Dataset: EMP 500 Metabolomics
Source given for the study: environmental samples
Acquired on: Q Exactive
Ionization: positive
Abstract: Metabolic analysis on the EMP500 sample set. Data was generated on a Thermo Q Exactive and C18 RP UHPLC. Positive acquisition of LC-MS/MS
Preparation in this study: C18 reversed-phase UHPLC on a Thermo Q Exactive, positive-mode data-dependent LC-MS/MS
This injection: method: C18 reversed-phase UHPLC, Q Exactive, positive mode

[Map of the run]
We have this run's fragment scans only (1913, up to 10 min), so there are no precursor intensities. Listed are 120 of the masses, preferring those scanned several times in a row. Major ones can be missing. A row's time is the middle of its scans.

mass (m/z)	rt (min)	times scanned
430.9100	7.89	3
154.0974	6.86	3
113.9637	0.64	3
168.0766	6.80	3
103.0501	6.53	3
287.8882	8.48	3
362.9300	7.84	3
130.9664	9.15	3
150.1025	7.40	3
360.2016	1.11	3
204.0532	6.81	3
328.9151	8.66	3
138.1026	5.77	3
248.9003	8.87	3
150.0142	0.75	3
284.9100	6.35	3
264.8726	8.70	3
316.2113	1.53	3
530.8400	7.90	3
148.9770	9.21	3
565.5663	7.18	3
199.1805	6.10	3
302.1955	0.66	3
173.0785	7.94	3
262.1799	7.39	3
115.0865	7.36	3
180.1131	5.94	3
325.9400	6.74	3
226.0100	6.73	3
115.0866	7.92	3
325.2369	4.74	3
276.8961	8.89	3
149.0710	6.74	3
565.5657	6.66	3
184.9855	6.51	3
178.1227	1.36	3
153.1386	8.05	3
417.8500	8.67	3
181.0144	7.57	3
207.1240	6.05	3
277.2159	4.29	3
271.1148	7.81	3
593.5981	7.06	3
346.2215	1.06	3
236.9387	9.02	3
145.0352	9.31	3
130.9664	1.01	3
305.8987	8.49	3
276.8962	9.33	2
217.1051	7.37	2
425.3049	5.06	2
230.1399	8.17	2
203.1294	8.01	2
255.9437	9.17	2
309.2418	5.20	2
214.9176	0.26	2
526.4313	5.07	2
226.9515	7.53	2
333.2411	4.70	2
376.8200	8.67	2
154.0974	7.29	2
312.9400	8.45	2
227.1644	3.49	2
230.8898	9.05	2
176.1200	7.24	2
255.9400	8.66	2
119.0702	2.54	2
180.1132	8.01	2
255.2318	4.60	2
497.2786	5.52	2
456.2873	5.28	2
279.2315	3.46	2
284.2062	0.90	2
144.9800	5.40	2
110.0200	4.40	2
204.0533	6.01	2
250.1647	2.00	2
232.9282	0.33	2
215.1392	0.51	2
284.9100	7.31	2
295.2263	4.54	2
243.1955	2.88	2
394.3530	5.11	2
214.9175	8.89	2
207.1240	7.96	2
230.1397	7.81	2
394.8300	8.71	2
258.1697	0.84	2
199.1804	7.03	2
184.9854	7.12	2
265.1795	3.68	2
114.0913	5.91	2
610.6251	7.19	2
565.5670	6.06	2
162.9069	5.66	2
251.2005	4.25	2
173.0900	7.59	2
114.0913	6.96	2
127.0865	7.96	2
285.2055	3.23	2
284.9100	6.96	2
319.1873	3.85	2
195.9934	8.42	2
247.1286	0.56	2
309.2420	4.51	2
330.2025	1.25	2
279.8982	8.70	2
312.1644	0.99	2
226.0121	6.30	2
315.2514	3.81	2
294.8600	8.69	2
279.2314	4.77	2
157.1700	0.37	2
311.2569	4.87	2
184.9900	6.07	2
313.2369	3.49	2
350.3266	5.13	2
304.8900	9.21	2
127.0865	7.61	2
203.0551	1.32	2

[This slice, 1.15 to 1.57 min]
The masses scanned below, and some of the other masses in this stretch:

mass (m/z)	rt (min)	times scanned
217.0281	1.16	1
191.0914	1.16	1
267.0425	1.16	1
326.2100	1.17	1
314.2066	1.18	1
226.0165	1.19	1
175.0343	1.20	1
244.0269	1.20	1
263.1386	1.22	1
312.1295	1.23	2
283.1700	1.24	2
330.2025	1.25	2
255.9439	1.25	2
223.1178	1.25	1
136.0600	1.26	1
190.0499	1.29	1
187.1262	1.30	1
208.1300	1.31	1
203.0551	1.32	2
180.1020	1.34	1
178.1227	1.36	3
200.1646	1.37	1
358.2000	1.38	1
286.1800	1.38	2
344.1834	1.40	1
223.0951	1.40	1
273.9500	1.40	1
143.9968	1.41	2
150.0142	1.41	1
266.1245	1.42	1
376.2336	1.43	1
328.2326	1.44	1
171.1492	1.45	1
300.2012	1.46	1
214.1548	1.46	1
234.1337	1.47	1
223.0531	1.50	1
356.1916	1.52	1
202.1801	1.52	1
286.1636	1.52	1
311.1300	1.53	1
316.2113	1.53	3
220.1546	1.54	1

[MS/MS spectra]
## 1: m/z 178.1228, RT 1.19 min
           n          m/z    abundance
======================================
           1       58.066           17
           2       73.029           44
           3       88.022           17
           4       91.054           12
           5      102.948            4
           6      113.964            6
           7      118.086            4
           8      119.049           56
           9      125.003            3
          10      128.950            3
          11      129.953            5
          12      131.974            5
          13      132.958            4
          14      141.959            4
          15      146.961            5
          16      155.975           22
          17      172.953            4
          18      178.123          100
Tentatively trimethyl(phenacyl)azanium, C[N+](C)(C)CC(=O)c1ccccc1 (C11H16NO, [M]+).

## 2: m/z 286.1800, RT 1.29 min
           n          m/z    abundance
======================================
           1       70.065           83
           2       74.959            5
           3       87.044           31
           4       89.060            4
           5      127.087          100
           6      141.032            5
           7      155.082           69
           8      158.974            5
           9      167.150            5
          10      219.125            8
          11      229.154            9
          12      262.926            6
By mass alone: 87.044 C4H7O2+, 70.065 C4H8N+. Commonly read as 70.065 (proline immonium), though other structures fit. No confident formula. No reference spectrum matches.

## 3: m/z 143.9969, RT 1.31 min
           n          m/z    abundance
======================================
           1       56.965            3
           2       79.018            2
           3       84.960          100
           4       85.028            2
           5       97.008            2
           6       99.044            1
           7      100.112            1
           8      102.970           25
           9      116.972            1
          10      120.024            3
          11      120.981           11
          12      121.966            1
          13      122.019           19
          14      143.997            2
Likely inorganic or metal-containing ion. Estimated probability 0.80.

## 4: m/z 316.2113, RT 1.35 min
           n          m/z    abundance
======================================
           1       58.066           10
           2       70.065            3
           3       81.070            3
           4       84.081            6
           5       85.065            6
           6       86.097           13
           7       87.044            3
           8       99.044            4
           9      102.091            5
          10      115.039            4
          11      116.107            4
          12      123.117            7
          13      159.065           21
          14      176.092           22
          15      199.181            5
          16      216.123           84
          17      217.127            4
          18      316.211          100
Tentatively COC(=O)CCC(=O)OCCN1C(C)(C)CC(O)CC1(C)C (C16H29NO5, [M+H]+). Estimated probability 0.64.
Assigned peaks:
- 58.066 = C3H8N+
- 84.081 = C5H10N+
- 85.065 = C5H9O+
- 86.097 = C5H12N+
- 99.044 = C5H7O2+
- 102.091 = C5H12NO+
- 115.039 = C5H7O3+
- 116.107 = C6H14NO+
- 123.117 = C9H15+
- 159.065 = C7H11O4+
- 176.092 = C7H14NO4+
- 216.123 = C10H18NO4+
- 316.211 = C16H30NO5+ precursor
Structure candidates for C16H29NO5 [M+H]+, most likely first:
- COC(=O)CCC(=O)OCCN1C(C)(C)CC(O)CC1(C)C, p=0.64
- C=C(CC(=O)OC)OOCCN1C(C)(C)CC(O)CC1(C)C, p=0.06
- COC(=O)CCC(=O)OCCN1C(C)(C)CCC(O)C1(C)C, p=0.03
- not listed, p=0.27

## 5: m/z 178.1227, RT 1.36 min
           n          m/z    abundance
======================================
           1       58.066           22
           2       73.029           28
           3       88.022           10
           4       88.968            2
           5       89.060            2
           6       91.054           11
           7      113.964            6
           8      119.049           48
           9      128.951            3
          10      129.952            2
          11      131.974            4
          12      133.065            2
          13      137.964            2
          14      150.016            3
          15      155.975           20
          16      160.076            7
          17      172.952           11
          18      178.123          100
The ion is C11H16NO+.

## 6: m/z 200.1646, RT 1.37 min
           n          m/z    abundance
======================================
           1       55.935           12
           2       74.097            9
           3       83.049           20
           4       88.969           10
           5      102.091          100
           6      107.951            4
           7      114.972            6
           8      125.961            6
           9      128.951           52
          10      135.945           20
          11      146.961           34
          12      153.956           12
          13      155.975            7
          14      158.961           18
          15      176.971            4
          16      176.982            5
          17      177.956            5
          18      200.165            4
The ion is C11H22NO2+. Some main peaks are unassigned, so the spectrum may be mixed.

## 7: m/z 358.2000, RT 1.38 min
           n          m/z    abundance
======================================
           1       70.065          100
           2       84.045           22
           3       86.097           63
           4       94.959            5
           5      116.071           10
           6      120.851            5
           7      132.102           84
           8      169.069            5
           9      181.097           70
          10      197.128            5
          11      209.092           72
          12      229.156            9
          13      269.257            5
By mass alone: 116.071 C5H10NO2+, 86.097 C5H12N+, 84.045 C4H6NO+, 70.065 C4H8N+. Commonly read as 86.097 (leucine or isoleucine immonium), 84.045 (glutamate or glutamine fragment), 70.065 (proline immonium), though other structures fit. No confident formula. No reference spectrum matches.

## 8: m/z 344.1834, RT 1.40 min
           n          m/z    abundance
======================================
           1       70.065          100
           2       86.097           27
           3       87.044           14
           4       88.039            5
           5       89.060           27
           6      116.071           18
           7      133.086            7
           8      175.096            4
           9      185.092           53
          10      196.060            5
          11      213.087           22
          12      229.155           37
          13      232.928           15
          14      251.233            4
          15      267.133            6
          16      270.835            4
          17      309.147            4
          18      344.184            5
Tentatively Asp-Pro-Ile, CCC(C)C(NC(=O)C1CCCN1C(=O)C(N)CC(=O)O)C(=O)O or a related isomer (C15H25N3O6, [M+H]+). Estimated probability 0.52.
Assigned peaks:
- 70.065 = C4H8N+
- 86.097 = C5H12N+
- 87.044 = C4H7O2+
- 88.039 = C3H6NO2+
- 89.060 = C4H9O2+
- 116.071 = C5H10NO2+
- 133.086 = C6H13O3+
- 185.092 = C8H13N2O3+
- 196.060 = C9H10NO4+
- 213.087 = C9H13N2O4+
- 229.155 = C11H21N2O3+
- 267.133 = C13H19N2O4+
- 344.184 = C15H26N3O6+ precursor
Structure candidates for C15H25N3O6 [M+H]+, most likely first:
- Asp-Pro-Ile, CCC(C)C(NC(=O)C1CCCN1C(=O)C(N)CC(=O)O)C(=O)O, p=0.24
- Asp-Pro-Leu, CC(C)CC(NC(=O)C1CCCN1C(=O)C(N)CC(=O)O)C(=O)O, p=0.16
- not listed, p=0.60

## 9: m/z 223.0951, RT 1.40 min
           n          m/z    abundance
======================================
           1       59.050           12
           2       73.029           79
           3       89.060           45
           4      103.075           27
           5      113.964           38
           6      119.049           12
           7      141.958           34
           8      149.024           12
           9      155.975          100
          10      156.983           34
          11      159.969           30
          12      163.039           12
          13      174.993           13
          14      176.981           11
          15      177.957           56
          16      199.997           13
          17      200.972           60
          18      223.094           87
By mass alone: 89.060 C4H9O2+, 73.029 C3H5O2+, 59.050 C3H7O+. Commonly read as 89.060 (polyethylene glycol unit), though other structures fit. No confident formula. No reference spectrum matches.

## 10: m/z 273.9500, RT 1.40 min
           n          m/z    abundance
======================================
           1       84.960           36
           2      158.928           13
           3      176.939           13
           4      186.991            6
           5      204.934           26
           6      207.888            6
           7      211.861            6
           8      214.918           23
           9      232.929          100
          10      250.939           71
Likely inorganic or metal-containing ion. Estimated probability 0.80.

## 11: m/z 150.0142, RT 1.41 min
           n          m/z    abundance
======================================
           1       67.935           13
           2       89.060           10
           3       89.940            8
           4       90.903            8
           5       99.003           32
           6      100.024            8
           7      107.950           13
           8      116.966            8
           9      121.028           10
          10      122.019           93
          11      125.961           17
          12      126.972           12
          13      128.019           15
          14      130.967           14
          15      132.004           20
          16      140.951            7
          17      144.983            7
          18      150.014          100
Neutral losses: H2O to 132.004, CO to 122.019. No confident formula. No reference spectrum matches.

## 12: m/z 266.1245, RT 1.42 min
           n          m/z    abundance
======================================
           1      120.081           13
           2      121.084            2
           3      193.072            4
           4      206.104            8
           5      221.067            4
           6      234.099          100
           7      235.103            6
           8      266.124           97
Tentative composition C11H16N5O3+. Estimated probability 0.58.
Assigned peaks:
- 120.081 = C8H10N+
- 206.104 = C9H12N5O+
- 221.067 = C9H9N4O3+
- 234.099 = C10H12N5O2+
- 266.124 = C11H16N5O3+ precursor

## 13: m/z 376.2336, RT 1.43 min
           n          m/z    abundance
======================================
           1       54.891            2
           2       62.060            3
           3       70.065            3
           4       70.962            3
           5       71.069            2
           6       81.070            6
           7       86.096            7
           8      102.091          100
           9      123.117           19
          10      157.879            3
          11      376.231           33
Tentative composition C18H34NO7+. Estimated probability 0.58.
Assigned peaks:
- 81.070 = C6H9+
- 86.096 = C5H12N+
- 102.091 = C5H12NO+
- 123.117 = C9H15+
- 376.231 = C18H34NO7+ precursor

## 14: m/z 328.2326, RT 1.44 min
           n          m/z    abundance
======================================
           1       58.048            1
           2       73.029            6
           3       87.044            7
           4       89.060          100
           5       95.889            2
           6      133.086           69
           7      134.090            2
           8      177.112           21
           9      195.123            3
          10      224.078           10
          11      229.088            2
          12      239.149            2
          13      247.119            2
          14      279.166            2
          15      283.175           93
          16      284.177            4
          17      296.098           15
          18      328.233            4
Tentatively CCOCCOCCOCCOCCOCCOCCO (C14H30O7, [M+NH4]+). Estimated probability 0.62.
Assigned peaks:
- 73.029 = C3H5O2+
- 87.044 = C4H7O2+
- 89.060 = C4H9O2+
- 133.086 = C6H13O3+
- 177.112 = C8H17O4+
- 283.175 = C12H27O7+
- 328.233 = C14H34NO7+ precursor
Structure candidates for C14H30O7 [M+NH4]+, most likely first:
- CCOCCOCCOCCOCCOCCOCCO, p=0.62
- not listed, p=0.38

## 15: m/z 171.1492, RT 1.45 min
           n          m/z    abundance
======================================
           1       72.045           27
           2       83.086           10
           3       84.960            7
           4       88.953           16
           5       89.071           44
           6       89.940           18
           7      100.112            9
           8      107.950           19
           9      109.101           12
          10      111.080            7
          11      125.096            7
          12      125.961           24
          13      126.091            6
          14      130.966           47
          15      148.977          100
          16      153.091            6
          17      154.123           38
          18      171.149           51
Tentative composition C9H19N2O+. Some main peaks are unassigned, so the spectrum may be mixed.

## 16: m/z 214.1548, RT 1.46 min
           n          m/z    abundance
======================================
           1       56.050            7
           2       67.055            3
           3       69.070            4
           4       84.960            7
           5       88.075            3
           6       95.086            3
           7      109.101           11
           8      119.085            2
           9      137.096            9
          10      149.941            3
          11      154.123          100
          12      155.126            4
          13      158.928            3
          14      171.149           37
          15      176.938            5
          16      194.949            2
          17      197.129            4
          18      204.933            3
Tentative composition C10H20N3O2+. Estimated probability 0.82.
Assigned peaks:
- 56.050 = C3H6N+
- 69.070 = C5H9+
- 109.101 = C8H13+
- 137.096 = C9H13O+
- 154.123 = C9H16NO+
- 171.149 = C9H19N2O+
Structure candidates for C10H19N3O2 [M+H]+, most likely first:
- 2-[1-(aminomethyl)cyclohexyl]-N-carbamoylacetamide, NCC1(CC(=O)NC(N)=O)CCCCC1, p=0.12
- 6-[(4S,5R)-5-methyl-2-oxoimidazolidin-4-yl]hexanamide, CC1NC(=O)NC1CCCCCC(N)=O, p=0.07
- not listed, p=0.81

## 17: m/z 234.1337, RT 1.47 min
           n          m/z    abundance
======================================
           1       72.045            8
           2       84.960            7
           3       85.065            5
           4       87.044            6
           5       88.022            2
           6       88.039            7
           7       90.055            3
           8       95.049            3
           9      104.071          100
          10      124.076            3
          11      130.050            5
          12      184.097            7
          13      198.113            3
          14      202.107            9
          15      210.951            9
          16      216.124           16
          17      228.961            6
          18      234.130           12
Tentatively Methyl pantothenate, COC(=O)CCNC(=O)C(O)C(C)(C)CO (C10H19NO5, [M+H]+). Estimated probability 0.63. Likely class: Carboxylic acids and derivatives.
Assigned peaks:
- 72.045 = C3H6NO+
- 85.065 = C5H9O+
- 87.044 = C4H7O2+
- 88.039 = C3H6NO2+
- 104.071 = C4H10NO2+
- 130.050 = C5H8NO3+
- 184.097 = C9H14NO3+
- 202.107 = C9H16NO4+
- 216.124 = C10H18NO4+
Structure candidates for C10H19NO5 [M+H]+, most likely first:
- Methyl pantothenate, COC(=O)CCNC(=O)C(O)C(C)(C)CO, p=0.63
- not listed, p=0.37

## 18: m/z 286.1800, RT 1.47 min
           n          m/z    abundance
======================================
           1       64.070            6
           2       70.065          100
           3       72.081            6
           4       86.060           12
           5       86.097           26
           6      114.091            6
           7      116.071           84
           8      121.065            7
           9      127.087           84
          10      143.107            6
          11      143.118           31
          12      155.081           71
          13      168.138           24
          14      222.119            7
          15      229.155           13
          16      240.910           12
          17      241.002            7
By mass alone: 143.107 C8H15O2+, 121.065 C8H9O+, 116.071 C5H10NO2+, 86.097 C5H12N+, 86.060 C4H8NO+, 72.081 C4H10N+, 70.065 C4H8N+. Commonly read as 86.097 (leucine or isoleucine immonium), 70.065 (proline immonium), though other structures fit. No confident formula. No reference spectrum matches.

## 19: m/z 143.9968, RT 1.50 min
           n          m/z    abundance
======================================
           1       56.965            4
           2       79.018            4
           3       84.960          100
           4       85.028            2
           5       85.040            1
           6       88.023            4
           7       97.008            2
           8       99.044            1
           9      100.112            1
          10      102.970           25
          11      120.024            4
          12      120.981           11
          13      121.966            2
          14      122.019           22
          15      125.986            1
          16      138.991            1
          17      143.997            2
Likely inorganic or metal-containing ion. Estimated probability 0.80.

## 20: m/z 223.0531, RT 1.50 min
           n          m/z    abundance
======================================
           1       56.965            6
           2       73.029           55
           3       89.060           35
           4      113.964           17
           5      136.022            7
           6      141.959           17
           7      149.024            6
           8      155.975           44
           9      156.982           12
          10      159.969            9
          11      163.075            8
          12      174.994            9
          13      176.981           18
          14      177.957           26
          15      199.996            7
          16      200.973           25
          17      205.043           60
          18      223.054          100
The ion is C10H11N2O2S+. A better scan would help confirm this.

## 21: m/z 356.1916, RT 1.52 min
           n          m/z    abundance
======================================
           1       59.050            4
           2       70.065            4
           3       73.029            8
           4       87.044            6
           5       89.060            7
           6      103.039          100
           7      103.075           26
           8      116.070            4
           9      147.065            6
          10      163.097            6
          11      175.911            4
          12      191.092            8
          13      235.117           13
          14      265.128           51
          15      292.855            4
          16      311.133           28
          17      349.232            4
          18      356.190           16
Tentatively CCOC(=O)COCCOCCOCCOCCOCC(=O)O (C14H26O9, [M+NH4]+). Estimated probability 0.70. Likely class: Carboxylic acids and derivatives.
Assigned peaks:
- 73.029 = C3H5O2+
- 87.044 = C4H7O2+
- 89.060 = C4H9O2+
- 103.039 = C4H7O3+
- 103.075 = C5H11O2+
- 147.065 = C6H11O4+
- 163.097 = C7H15O4+
- 191.092 = C8H15O5+
- 235.117 = C10H19O6+
- 265.128 = C11H21O7+
- 311.133 = C12H23O9+
- 356.190 = C14H30NO9+ precursor
Structure candidates for C14H26O9 [M+NH4]+, most likely first:
- CCOC(=O)COCCOCCOCCOCCOCC(=O)O, p=0.70
- not listed, p=0.30

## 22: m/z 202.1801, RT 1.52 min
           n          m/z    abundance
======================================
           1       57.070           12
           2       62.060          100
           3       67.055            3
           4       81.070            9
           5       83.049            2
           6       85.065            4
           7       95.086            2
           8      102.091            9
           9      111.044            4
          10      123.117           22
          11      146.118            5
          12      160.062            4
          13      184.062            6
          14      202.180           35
[M+H]+ of C11H23NO2, probably 4-Hydroxy-1-(2-hydroxyethyl)-2,2,6,6-tetramethylpiperidine, CC1(C)CC(O)CC(C)(C)N1CCO. Estimated probability 0.85.
Assigned peaks:
- 57.070 = C4H9+
- 62.060 = C2H8NO+
- 81.070 = C6H9+
- 85.065 = C5H9O+
- 102.091 = C5H12NO+
- 123.117 = C9H15+
- 146.118 = C7H16NO2+
- 202.180 = C11H24NO2+ precursor
Structure candidates for C11H23NO2 [M+H]+, most likely first:
- 4-Hydroxy-1-(2-hydroxyethyl)-2,2,6,6-tetramethylpiperidine, CC1(C)CC(O)CC(C)(C)N1CCO, p=0.85
- not listed, p=0.15

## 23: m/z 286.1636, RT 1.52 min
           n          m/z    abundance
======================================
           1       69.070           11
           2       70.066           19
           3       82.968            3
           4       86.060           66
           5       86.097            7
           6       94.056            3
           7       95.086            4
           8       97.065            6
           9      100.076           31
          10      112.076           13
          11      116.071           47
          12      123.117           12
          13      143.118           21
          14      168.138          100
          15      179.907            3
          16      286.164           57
Tentative composition C14H24NO5+. A better scan would help confirm this. Estimated probability 0.67.
Assigned peaks:
- 69.070 = C5H9+
- 70.066 = C4H8N+
- 86.060 = C4H8NO+
- 86.097 = C5H12N+
- 97.065 = C6H9O+
- 100.076 = C5H10NO+
- 112.076 = C6H10NO+
- 116.071 = C5H10NO2+
- 123.117 = C9H15+
- 168.138 = C10H18NO+
- 286.164 = C14H24NO5+ precursor

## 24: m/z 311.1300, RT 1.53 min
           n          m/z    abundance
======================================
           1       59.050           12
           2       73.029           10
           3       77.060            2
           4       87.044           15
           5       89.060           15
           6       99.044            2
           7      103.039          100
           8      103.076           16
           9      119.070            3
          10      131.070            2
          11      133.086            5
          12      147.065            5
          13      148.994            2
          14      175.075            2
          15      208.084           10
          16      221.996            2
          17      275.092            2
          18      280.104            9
By mass alone: 103.076 C5H11O2+, 103.039 C4H7O3+, 89.060 C4H9O2+, 87.044 C4H7O2+, 73.029 C3H5O2+, 59.050 C3H7O+. Formula candidates: C16H23O4S+ 0.12. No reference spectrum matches.

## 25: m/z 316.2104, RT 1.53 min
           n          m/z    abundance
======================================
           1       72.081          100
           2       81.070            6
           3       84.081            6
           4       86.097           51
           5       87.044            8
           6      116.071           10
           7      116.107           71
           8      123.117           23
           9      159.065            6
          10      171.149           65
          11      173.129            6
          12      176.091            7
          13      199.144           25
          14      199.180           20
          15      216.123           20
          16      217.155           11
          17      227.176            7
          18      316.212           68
Tentatively COC(=O)CCC(=O)OCCN1C(C)(C)CC(O)CC1(C)C or a related isomer (C16H29NO5, [M+H]+). A better scan would help confirm this. Estimated probability 0.51.
Assigned peaks:
- 72.081 = C4H10N+
- 81.070 = C6H9+
- 84.081 = C5H10N+
- 86.097 = C5H12N+
- 87.044 = C4H7O2+
- 116.071 = C5H10NO2+
- 116.107 = C6H14NO+
- 123.117 = C9H15+
- 159.065 = C7H11O4+
- 176.091 = C7H14NO4+
- 216.123 = C10H18NO4+
- 316.212 = C16H30NO5+ precursor
Structure candidates for C16H29NO5 [M+H]+, most likely first:
- COC(=O)CCC(=O)OCCN1C(C)(C)CC(O)CC1(C)C, p=0.26
- C=C(CC(=O)OC)OOCCN1C(C)(C)CC(O)CC1(C)C, p=0.05
- COC(=O)CCC(=O)OCCN1C(C)(C)CCC(O)C1(C)C, p=0.04
- COC(=O)CCC(=O)OC1CC(C)(C)N(CCO)C(C)(C)C1 (in silico), p=0.03
- not listed, p=0.62

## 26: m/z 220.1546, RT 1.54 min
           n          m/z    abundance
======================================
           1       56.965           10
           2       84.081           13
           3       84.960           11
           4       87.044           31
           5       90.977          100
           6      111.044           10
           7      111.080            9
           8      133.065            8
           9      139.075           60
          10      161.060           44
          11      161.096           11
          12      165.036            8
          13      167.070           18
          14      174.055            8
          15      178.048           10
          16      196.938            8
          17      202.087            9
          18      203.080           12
The ion is C10H22NO4+. A better scan would help confirm this.

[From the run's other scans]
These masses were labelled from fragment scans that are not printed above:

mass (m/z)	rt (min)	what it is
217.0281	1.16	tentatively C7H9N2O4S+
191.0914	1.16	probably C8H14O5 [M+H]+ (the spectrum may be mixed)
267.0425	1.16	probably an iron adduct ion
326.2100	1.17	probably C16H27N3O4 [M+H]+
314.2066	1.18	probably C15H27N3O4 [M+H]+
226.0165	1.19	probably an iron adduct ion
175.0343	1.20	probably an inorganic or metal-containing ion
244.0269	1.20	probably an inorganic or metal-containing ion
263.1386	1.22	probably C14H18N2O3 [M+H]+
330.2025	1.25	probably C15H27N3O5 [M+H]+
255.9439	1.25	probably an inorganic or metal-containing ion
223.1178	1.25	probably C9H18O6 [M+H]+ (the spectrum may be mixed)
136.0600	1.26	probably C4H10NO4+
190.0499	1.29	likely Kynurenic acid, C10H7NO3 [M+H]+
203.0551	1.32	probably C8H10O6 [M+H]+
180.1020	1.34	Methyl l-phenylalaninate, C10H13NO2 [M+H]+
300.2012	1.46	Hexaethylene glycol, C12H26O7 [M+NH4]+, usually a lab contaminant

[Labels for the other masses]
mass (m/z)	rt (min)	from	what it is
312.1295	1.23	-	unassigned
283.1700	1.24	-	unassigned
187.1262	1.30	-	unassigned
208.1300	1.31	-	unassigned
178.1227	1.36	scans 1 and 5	tentatively trimethyl(phenacyl)azanium, C11H16NO [M]+
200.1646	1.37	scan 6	probably C11H22NO2+ (the spectrum may be mixed)
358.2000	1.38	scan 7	unassigned
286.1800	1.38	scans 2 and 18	unassigned
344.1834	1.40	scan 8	tentatively Asp-Pro-Ile or an isomer, C15H25N3O6 [M+H]+
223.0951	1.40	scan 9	unassigned
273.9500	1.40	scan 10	probably an inorganic or metal-containing ion
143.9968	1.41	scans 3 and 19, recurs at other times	probably an inorganic or metal-containing ion (perhaps background, or a peak's tail)
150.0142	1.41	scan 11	unassigned
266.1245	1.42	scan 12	tentatively C11H16N5O3+
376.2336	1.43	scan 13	tentatively C18H34NO7+
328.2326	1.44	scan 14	tentatively CCOCCOCCOCCOCCOCCOCCO, C14H30O7 [M+NH4]+, usually a lab contaminant
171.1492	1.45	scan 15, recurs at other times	tentatively C9H19N2O+ (the spectrum may be mixed) (perhaps background, or a peak's tail)
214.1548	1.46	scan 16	tentatively C10H20N3O2+
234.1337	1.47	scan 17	tentatively Methyl pantothenate, C10H19NO5 [M+H]+
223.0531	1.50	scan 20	probably C10H11N2O2S+
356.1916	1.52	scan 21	tentatively CCOC(=O)COCCOCCOCCOCCOCC(=O)O, C14H26O9 [M+NH4]+, usually a lab contaminant
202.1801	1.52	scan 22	likely 4-Hydroxy-1-(2-hydroxyethyl)-2,2,6,6-tetramethylpiperidine, C11H23NO2 [M+H]+, usually a lab contaminant
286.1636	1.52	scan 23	tentatively C14H24NO5+
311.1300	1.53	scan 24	unassigned
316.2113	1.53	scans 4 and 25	tentatively COC(=O)CCC(=O)OCCN1C(C)(C)CC(O)CC1(C)C, C16H29NO5 [M+H]+, usually a lab contaminant
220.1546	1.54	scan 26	probably C10H22NO4+